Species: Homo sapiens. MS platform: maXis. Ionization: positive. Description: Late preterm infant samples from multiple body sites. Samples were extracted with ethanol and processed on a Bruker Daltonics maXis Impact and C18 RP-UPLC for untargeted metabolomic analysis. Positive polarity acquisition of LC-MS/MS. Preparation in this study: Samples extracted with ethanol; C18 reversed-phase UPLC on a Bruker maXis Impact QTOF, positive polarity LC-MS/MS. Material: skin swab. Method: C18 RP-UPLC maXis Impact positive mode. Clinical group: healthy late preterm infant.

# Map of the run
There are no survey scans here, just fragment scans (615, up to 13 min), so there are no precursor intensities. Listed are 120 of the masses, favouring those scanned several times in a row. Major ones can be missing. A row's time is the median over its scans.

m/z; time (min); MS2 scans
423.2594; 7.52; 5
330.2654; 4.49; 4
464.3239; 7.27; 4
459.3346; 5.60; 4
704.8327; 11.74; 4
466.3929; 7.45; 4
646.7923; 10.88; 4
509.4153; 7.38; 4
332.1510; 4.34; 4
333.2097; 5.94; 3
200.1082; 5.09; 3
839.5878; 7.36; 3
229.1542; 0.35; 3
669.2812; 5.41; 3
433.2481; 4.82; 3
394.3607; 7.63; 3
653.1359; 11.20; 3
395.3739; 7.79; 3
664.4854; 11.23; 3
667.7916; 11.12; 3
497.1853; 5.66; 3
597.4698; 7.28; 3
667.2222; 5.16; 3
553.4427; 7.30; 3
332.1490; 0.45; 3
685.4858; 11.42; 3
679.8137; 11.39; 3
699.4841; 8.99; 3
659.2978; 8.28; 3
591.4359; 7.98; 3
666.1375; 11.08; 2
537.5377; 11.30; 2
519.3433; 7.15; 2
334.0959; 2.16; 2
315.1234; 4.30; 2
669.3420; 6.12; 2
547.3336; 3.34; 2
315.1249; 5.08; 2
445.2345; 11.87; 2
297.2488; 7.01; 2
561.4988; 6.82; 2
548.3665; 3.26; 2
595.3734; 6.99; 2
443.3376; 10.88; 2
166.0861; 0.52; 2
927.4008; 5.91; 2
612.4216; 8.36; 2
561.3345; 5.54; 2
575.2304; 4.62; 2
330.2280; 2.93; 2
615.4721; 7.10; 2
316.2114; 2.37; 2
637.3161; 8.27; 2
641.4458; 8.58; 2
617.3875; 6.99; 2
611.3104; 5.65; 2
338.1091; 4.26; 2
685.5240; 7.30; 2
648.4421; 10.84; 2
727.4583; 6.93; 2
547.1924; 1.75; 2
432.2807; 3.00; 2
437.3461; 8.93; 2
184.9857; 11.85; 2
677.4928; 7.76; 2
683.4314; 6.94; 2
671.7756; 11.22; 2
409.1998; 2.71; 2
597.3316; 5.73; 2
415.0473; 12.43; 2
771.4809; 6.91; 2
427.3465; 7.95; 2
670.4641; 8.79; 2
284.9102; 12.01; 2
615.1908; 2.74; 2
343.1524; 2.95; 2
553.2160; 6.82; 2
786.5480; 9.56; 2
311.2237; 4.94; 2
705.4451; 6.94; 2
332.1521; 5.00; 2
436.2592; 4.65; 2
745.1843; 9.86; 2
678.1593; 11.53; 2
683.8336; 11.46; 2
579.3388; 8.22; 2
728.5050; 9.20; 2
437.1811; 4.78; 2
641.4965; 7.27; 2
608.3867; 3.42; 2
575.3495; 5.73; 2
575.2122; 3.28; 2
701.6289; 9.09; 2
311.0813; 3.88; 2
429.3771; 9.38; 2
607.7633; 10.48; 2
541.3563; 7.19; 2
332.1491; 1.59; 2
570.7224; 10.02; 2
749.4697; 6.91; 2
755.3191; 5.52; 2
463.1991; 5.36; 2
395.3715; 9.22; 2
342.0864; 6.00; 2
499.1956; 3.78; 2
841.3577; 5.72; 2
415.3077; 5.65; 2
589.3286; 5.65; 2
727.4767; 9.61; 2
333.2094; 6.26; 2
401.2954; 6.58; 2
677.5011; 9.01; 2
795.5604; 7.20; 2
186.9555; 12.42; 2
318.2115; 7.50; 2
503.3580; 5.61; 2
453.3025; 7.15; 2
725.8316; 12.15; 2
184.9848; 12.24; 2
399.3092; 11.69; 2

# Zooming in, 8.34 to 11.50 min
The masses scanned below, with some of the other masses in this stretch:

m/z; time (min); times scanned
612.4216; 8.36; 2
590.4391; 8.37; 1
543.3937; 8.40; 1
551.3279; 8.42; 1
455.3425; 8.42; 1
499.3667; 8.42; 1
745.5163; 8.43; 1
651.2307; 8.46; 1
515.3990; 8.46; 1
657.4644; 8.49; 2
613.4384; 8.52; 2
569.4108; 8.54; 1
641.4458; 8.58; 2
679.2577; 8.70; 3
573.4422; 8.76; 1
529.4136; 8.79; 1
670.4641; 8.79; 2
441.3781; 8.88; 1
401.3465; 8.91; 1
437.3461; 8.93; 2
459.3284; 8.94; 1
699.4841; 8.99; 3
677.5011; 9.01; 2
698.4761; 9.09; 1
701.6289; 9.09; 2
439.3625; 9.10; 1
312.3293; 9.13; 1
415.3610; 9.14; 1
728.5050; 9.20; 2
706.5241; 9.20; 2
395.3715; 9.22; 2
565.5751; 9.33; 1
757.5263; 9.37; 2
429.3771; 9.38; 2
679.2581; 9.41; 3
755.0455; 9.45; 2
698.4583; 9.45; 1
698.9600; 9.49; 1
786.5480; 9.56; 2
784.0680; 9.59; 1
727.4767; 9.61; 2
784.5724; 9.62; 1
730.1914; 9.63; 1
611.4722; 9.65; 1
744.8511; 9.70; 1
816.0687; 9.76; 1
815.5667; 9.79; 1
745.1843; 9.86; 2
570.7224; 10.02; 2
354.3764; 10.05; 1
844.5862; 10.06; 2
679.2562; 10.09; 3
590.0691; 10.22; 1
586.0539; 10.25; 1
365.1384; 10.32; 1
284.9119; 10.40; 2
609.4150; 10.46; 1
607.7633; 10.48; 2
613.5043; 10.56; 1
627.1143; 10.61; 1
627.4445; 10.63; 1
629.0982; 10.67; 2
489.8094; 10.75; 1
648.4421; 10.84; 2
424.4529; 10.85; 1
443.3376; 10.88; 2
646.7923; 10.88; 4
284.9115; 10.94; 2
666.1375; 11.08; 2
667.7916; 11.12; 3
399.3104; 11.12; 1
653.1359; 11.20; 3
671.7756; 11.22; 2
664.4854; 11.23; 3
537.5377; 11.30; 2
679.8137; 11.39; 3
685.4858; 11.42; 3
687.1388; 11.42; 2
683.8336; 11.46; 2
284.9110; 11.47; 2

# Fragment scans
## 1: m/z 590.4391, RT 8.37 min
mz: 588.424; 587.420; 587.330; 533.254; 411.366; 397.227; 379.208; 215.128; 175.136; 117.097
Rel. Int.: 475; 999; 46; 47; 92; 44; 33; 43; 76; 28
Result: Candidate ion formulas, none certain: C35H60NO6+, score 0.16.

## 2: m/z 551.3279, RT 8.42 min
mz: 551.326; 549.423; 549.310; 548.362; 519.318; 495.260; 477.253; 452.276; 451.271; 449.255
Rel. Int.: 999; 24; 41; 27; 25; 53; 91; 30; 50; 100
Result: Likely formula C33H43FN2O4 ([M+H]+, ion C33H44FN2O4+). A better scan would help confirm this. (p = 0.70).
Ranked candidates for C33H43FN2O4 [M+H]+:
  Cc1nc2c(cc(C3CCC(C)(C)CC3)n2C)c(-c2cc(F)c3c(c2C)CCCO3)c1C(OC(C)(C)C)C(=O)O (0.27)
  something else (0.73)
Assigned peaks:
  m/z 451.271 C31H35N2O+
  m/z 477.253 C29H34FN2O3+
  m/z 519.318 C32H43N2O4+
  m/z 551.326 C33H44FN2O4+ precursor

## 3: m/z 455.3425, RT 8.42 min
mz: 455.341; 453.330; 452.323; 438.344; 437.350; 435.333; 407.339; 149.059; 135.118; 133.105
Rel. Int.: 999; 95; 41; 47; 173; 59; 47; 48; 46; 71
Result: Neutral losses: HF to 435.333, CH4S to 407.339. Fragments with one fitting formula: 135.118 C10H15+.

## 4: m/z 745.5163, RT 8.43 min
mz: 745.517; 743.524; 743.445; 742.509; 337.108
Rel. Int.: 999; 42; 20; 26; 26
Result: Ion formula probably C38H74NaO12+. Another ion of the same compound would help confirm this.

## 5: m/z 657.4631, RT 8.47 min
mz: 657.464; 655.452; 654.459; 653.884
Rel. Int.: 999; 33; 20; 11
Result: Ion formula probably C34H66NaO10+. A better scan would help confirm this.

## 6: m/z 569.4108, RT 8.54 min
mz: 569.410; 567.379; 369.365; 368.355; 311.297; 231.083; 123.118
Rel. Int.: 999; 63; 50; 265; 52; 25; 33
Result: Candidate ion formulas, none certain: C38H53N2O2+, score 0.11. Fragments with one fitting formula: 123.118 C9H15+.

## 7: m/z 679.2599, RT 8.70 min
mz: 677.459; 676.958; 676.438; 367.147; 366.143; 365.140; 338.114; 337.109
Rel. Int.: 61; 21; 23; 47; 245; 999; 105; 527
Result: Candidate ion formulas, none certain: C33H43O15+, score 0.38.

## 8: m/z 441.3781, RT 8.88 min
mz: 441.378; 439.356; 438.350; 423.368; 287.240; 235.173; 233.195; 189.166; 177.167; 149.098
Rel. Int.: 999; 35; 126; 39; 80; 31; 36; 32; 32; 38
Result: Ion formula probably C30H49O2+. A better scan would help confirm this.

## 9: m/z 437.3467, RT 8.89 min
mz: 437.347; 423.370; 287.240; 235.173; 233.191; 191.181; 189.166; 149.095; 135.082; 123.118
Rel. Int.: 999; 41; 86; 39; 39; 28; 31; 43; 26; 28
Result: Likely formula C30H44O2 ([M+H]+, ion C30H45O2+). A better scan would help confirm this. (p = 0.77).
Ranked candidates for C30H44O2 [M+H]+:
  CC1CCC2(C)CCC3(C)C(=CC(=O)C4C5(C)C=CC(=O)C(C)(C)C5CCC43C)C2C1C (in silico) (0.09)
  CC1(C)CCC2(C)CCC3(C)C(=CC(=O)C4C5(C)C=CC(=O)C(C)(C)C5CCC43C)C2C1 (in silico) (0.09)
  something else (0.82)
Assigned peaks:
  m/z 123.118 C9H15+
  m/z 135.082 C9H11O+
  m/z 149.095 C10H13O+
  m/z 189.166 C14H21+
  m/z 191.181 C14H23+
  m/z 233.191 C16H25O+
  m/z 287.240 C20H31O+
  m/z 437.347 C30H45O2+ precursor

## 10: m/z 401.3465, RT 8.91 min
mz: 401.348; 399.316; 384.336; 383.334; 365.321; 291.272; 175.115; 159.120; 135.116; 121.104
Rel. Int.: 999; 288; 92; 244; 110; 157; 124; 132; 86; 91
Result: Neutral losses: H2O to 383.334.

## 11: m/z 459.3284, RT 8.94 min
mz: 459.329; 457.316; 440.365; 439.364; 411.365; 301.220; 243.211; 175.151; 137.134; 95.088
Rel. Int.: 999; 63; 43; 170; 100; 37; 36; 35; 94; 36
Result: Elutes with scan 9, and together they fit one molecule, C30H44O2, as [M+H]+ there and [M+Na]+ here. The ion is then C30H44NaO2+.

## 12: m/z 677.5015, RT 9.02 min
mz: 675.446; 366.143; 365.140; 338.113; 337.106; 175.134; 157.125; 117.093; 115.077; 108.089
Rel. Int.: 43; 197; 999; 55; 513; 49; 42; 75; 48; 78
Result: Ion formula probably C37H70N2NaO7+. A better scan would help confirm this.

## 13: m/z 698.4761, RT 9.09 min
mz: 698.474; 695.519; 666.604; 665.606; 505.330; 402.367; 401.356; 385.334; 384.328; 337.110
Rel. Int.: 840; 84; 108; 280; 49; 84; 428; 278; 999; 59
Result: Likely formula C38H68NO8P ([M+H]+, ion C38H69NO8P+). A better scan would help confirm this. (p = 0.76).
Assigned peaks:
  m/z 384.328 C26H42NO+
  m/z 385.334 C23H45O4+
  m/z 505.330 C26H50O7P+
  m/z 698.474 C38H69NO8P+ precursor

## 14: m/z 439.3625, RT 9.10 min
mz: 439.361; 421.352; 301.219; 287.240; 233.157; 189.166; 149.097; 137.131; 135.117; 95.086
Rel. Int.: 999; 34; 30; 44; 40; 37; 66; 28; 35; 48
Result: Likely formula C30H46O2 ([M+H]+, ion C30H47O2+). A better scan would help confirm this. (p = 0.85).
Ranked candidates for C30H46O2 [M+H]+:
  Olean-12-ene-3,11-dione, CC1(C)CCC2(C)CCC3(C)C(=CC(=O)C4C5(C)CCC(=O)C(C)(C)C5CCC43C)C2C1 (0.21)
  CC1CCC2(C)CCC3(C)C(=CC(=O)C4C5(C)CCC(=O)C(C)(C)C5CCC43C)C2C1C (0.12)
  CC1(CO)CCC2(C)CCC3(C)C(=CC(=O)C4C5(C)CC=CC(C)(C)C5CCC43C)C2C1 (0.09)
  something else (0.58)
Assigned peaks:
  m/z 95.086 C7H11+
  m/z 135.117 C10H15+
  m/z 137.131 C10H17+
  m/z 149.097 C10H13O+
  m/z 189.166 C14H21+
  m/z 287.240 C20H31O+
  m/z 301.219 C20H29O2+
  m/z 421.352 C30H45O+
  m/z 439.361 C30H47O2+ precursor

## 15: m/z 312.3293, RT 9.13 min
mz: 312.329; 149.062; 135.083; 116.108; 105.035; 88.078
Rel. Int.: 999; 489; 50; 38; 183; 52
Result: The ion is C20H42NO+. A better scan would help confirm this.

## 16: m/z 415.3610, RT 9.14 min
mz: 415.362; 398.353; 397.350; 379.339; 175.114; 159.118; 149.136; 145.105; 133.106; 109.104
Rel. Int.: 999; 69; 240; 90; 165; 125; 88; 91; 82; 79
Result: Likely formula C28H46O2 ([M+H]+, ion C28H47O2+). A better scan would help confirm this. (p = 0.76).
Ranked candidates for C28H46O2 [M+H]+:
  CC(C)C(C)CCC(C)C1CCC2C3C(C=O)=C4CC(O)CCC4(C)C3CCC12C (0.18)
  CCC(CCCC1CCC2C3C(=O)C=C4CC(O)CCC4(C)C3CCC12C)C(C)C (0.09)
  7-Ketocampesterol, CC(C)C(C)CCC(C)C1CCC2C3C(=O)C=C4CC(O)CCC4(C)C3CCC12C (0.07)
  CC(CCCC(C)(C)C)C1CCC2C3C(=O)C=C4CC(O)CCC4(C)C3CCC12C (0.05)
  something else (0.61)
Assigned peaks:
  m/z 159.118 C12H15+
  m/z 175.114 C12H15O+
  m/z 379.339 C28H43+
  m/z 397.350 C28H45O+
  m/z 415.362 C28H47O2+ precursor

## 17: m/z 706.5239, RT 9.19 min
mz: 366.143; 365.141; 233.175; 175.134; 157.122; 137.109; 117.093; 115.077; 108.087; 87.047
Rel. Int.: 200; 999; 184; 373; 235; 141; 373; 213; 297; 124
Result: Fragments with one fitting formula: 137.109 C8H13N2+, 115.077 C6H11O2+.

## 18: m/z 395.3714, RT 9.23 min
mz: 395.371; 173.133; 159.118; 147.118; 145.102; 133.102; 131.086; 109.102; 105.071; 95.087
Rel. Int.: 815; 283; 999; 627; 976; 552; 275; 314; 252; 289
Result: Ion formula probably C29H47+. (p = 0.86). Class: Steroids and steroid derivatives. A better scan would help confirm this.
Ranked candidates:
  Ikshusterol, CCC(CCC(C)C1CCC2C3C(O)C=C4CC(O)CCC4(C)C3CCC12C)C(C)C as [M+H-2H2O]+ (0.15)
  Stigmast-4-ene-3,6-diol, CCC(CCC(C)C1CCC2C3CC(O)C4=CC(O)CCC4(C)C3CCC12C)C(C)C as [M+H-2H2O]+ (0.04)
  CCC(CCC(C)C1CCC2C3C=CC4=CC=CCC4(C)C3CCC12C)C(C)C as [M+H]+ (0.03)
  something else (0.78)
Assigned peaks:
  m/z 95.087 C7H11+
  m/z 105.071 C8H9+
  m/z 109.102 C8H13+
  m/z 131.086 C10H11+
  m/z 133.102 C10H13+
  m/z 145.102 C11H13+
  m/z 147.118 C11H15+
  m/z 159.118 C12H15+
  m/z 173.133 C13H17+
  m/z 395.371 C29H47+ precursor

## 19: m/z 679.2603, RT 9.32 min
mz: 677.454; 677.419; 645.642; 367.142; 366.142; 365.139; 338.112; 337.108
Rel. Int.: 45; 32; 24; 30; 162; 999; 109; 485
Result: Candidate ion formulas, none certain: C33H43O15+, score 0.42.

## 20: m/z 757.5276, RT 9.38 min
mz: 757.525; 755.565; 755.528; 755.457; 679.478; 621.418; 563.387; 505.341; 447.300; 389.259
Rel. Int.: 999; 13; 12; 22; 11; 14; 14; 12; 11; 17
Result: Ion formula probably C42H75N2NaO6P+. Another ion of the same compound would help confirm this. (p = 0.87).
Assigned peaks:
  m/z 679.478 C36H69N2NaO6P+
  m/z 757.525 C42H75N2NaO6P+ precursor

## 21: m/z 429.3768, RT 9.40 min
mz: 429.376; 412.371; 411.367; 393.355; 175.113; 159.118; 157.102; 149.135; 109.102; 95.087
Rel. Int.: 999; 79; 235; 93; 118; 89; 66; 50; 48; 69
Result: Tentatively CCC(CCC(C)C1CCC2C3C(=O)C=C4CC(O)CCC4(C)C3CCC12C)C(C)C or a related isomer (C29H48O2, [M+H]+). (p = 0.51).
Ranked candidates for C29H48O2 [M+H]+:
  CCC(CCC(C)C1CCC2C3C(=O)C=C4CC(O)CCC4(C)C3CCC12C)C(C)C (0.35)
  CCC(CCC(C)C1CCC2C3C(C=O)=C4CC(O)CCC4(C)C3CCC12C)C(C)C (0.07)
  Stigmastane-3,6-dione, CCC(CCC(C)C1CCC2C3CC(=O)C4CC(=O)CCC4(C)C3CCC12C)C(C)C (0.05)
  something else (0.53)
Assigned peaks:
  m/z 95.087 C7H11+
  m/z 109.102 C8H13+
  m/z 157.102 C12H13+
  m/z 159.118 C12H15+
  m/z 175.113 C12H15O+
  m/z 393.355 C29H45+
  m/z 411.367 C29H47O+
  m/z 429.376 C29H49O2+ precursor

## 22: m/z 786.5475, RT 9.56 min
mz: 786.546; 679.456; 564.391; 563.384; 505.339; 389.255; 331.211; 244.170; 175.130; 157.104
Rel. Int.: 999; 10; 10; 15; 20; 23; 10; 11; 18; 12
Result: Ion formula probably C44H78NNaO7P+. Another ion of the same compound would help confirm this.

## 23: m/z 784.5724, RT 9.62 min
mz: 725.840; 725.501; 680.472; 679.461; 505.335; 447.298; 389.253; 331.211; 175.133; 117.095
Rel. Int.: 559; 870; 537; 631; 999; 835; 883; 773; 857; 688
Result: Ion formula probably C44H83NO6PS+. A better scan would help confirm this.

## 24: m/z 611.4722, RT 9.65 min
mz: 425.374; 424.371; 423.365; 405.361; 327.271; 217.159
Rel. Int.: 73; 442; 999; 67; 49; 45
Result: Likely formula C39H62O5 ([M+H]+, ion C39H63O5+). (p = 0.89).
Assigned peaks:
  m/z 217.159 C15H21O+
  m/z 327.271 C23H35O+
  m/z 405.361 C23H49O5+
  m/z 423.365 C30H47O+

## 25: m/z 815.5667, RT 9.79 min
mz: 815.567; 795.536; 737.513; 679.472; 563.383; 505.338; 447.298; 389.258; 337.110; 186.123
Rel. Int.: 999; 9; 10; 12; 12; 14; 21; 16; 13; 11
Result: Ion formula probably C46H81NaO8P+. Another ion of the same compound would help confirm this. (p = 0.58).
Assigned peaks:
  m/z 505.338 C28H51NaO4P+
  m/z 815.567 C46H81NaO8P+ precursor

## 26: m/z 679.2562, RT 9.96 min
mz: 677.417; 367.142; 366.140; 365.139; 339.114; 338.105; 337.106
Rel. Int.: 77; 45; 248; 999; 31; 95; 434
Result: Candidate ion formulas, none certain: C31H44NaO15+, score 0.09.

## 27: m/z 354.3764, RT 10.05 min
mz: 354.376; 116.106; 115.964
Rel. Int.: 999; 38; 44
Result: The ion is C23H48NO+. A better scan would help confirm this.

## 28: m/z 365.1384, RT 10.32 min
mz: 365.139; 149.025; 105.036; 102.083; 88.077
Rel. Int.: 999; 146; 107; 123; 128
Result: Ion formula probably C20H22NaO5+. A better scan would help confirm this.

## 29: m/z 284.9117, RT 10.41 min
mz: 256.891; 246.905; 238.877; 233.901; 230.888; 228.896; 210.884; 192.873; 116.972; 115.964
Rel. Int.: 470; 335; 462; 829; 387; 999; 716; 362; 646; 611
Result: Reads as inorganic or metal-containing ion. (p = 0.80)

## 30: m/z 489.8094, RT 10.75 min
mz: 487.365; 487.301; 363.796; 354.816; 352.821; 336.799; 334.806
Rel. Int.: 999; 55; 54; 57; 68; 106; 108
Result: Reads as inorganic or metal-containing ion. (p = 0.80)

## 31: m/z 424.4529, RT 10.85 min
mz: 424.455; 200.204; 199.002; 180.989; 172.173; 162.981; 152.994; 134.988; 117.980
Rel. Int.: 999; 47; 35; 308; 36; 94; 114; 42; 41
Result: Ion formula probably C28H58NO+. A better scan would help confirm this.

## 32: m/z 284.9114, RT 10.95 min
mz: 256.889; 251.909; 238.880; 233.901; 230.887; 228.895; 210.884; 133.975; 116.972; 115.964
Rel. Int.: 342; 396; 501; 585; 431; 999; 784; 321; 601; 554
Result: Reads as inorganic or metal-containing ion. (p = 0.80)

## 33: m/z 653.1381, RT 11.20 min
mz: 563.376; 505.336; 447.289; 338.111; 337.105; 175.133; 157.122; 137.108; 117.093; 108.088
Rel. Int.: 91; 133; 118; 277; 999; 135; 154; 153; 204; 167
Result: Not annotated.

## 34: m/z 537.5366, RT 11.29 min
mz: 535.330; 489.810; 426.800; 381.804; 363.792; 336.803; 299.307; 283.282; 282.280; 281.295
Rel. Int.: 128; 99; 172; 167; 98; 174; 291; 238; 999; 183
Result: Tentatively N-[2-(hexadecanoylamino)ethyl]hexadecanamide, CCCCCCCCCCCCCCCC(=O)NCCNC(=O)CCCCCCCCCCCCCCC or a related isomer (C34H68N2O2, [M+H]+). (p = 0.65).
Assigned peaks:
  m/z 281.295 C18H37N2+
  m/z 282.280 C18H36NO+
  m/z 299.307 C18H39N2O+

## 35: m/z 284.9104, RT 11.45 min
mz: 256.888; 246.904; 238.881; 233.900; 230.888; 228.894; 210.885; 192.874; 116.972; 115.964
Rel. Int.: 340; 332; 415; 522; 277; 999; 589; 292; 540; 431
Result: Reads as inorganic or metal-containing ion. (p = 0.80)

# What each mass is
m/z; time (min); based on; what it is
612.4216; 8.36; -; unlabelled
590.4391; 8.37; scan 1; unlabelled
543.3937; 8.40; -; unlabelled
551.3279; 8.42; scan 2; probably C33H43FN2O4 [M+H]+
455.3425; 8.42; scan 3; unlabelled
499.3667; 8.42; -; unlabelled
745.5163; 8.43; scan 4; tentatively C38H74NaO12+
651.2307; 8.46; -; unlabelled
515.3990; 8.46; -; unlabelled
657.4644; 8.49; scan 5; tentatively C34H66NaO10+
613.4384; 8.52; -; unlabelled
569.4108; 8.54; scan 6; unlabelled
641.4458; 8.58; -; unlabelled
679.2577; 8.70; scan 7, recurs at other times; unlabelled (perhaps background, or a peak's tail)
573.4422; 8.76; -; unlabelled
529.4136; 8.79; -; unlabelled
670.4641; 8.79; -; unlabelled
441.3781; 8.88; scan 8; tentatively C30H49O2+
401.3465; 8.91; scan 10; unlabelled
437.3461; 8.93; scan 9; probably C30H44O2 [M+H]+
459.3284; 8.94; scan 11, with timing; probably [M+Na]+ of the molecule that gives 437.3461 (C30H44O2)
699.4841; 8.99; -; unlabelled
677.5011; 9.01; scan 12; tentatively C37H70N2NaO7+
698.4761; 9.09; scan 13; probably C38H68NO8P [M+H]+
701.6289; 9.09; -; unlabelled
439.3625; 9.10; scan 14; probably C30H46O2 [M+H]+
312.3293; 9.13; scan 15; probably C20H42NO+
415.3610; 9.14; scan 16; probably C28H46O2 [M+H]+
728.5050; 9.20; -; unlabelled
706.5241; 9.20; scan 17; unlabelled
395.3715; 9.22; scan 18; tentatively C29H47+
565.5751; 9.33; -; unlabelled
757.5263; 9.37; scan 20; tentatively C42H75N2NaO6P+
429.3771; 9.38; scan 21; tentatively CCC(CCC(C)C1CCC2C3C(=O)C=C4CC(O)CCC4(C)C3CCC12C)C(C)C or an isomer, C29H48O2 [M+H]+
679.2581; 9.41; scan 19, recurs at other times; unlabelled (perhaps background, or a peak's tail)
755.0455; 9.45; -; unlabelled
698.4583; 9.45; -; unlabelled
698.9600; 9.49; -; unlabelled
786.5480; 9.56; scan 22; tentatively C44H78NNaO7P+
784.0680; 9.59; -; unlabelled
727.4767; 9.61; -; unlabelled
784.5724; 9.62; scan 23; tentatively C44H83NO6PS+
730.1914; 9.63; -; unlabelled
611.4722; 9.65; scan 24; probably C39H62O5 [M+H]+
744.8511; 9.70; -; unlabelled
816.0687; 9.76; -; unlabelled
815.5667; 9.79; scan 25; tentatively C46H81NaO8P+
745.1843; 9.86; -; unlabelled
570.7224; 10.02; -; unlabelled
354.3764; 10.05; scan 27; probably C23H48NO+
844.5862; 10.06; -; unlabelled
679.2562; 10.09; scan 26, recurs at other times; unlabelled (perhaps background, or a peak's tail)
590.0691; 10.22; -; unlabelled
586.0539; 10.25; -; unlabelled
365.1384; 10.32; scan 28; tentatively C20H22NaO5+
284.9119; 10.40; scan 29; probably an inorganic or metal-containing ion
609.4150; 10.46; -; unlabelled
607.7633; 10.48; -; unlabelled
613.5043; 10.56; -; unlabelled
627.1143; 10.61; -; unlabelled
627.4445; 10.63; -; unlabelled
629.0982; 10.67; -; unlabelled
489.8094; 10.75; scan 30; probably an inorganic or metal-containing ion
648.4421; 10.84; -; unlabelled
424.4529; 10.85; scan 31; tentatively C28H58NO+
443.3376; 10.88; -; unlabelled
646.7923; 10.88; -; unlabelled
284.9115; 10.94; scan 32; probably an inorganic or metal-containing ion
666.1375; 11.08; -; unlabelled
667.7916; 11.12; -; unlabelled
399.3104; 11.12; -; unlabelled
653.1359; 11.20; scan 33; unlabelled
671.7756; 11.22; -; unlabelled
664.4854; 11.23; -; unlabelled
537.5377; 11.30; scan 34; tentatively N-[2-(hexadecanoylamino)ethyl]hexadecanamide or an isomer, C34H68N2O2 [M+H]+, usually a lab contaminant
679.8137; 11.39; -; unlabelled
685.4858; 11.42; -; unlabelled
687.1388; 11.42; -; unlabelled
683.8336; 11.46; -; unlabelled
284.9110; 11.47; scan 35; probably an inorganic or metal-containing ion

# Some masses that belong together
- At 8.93 min, 2 masses probably come from one molecule, C30H44O2: 437.3461 [M+H]+ and 459.3284 [M+Na]+.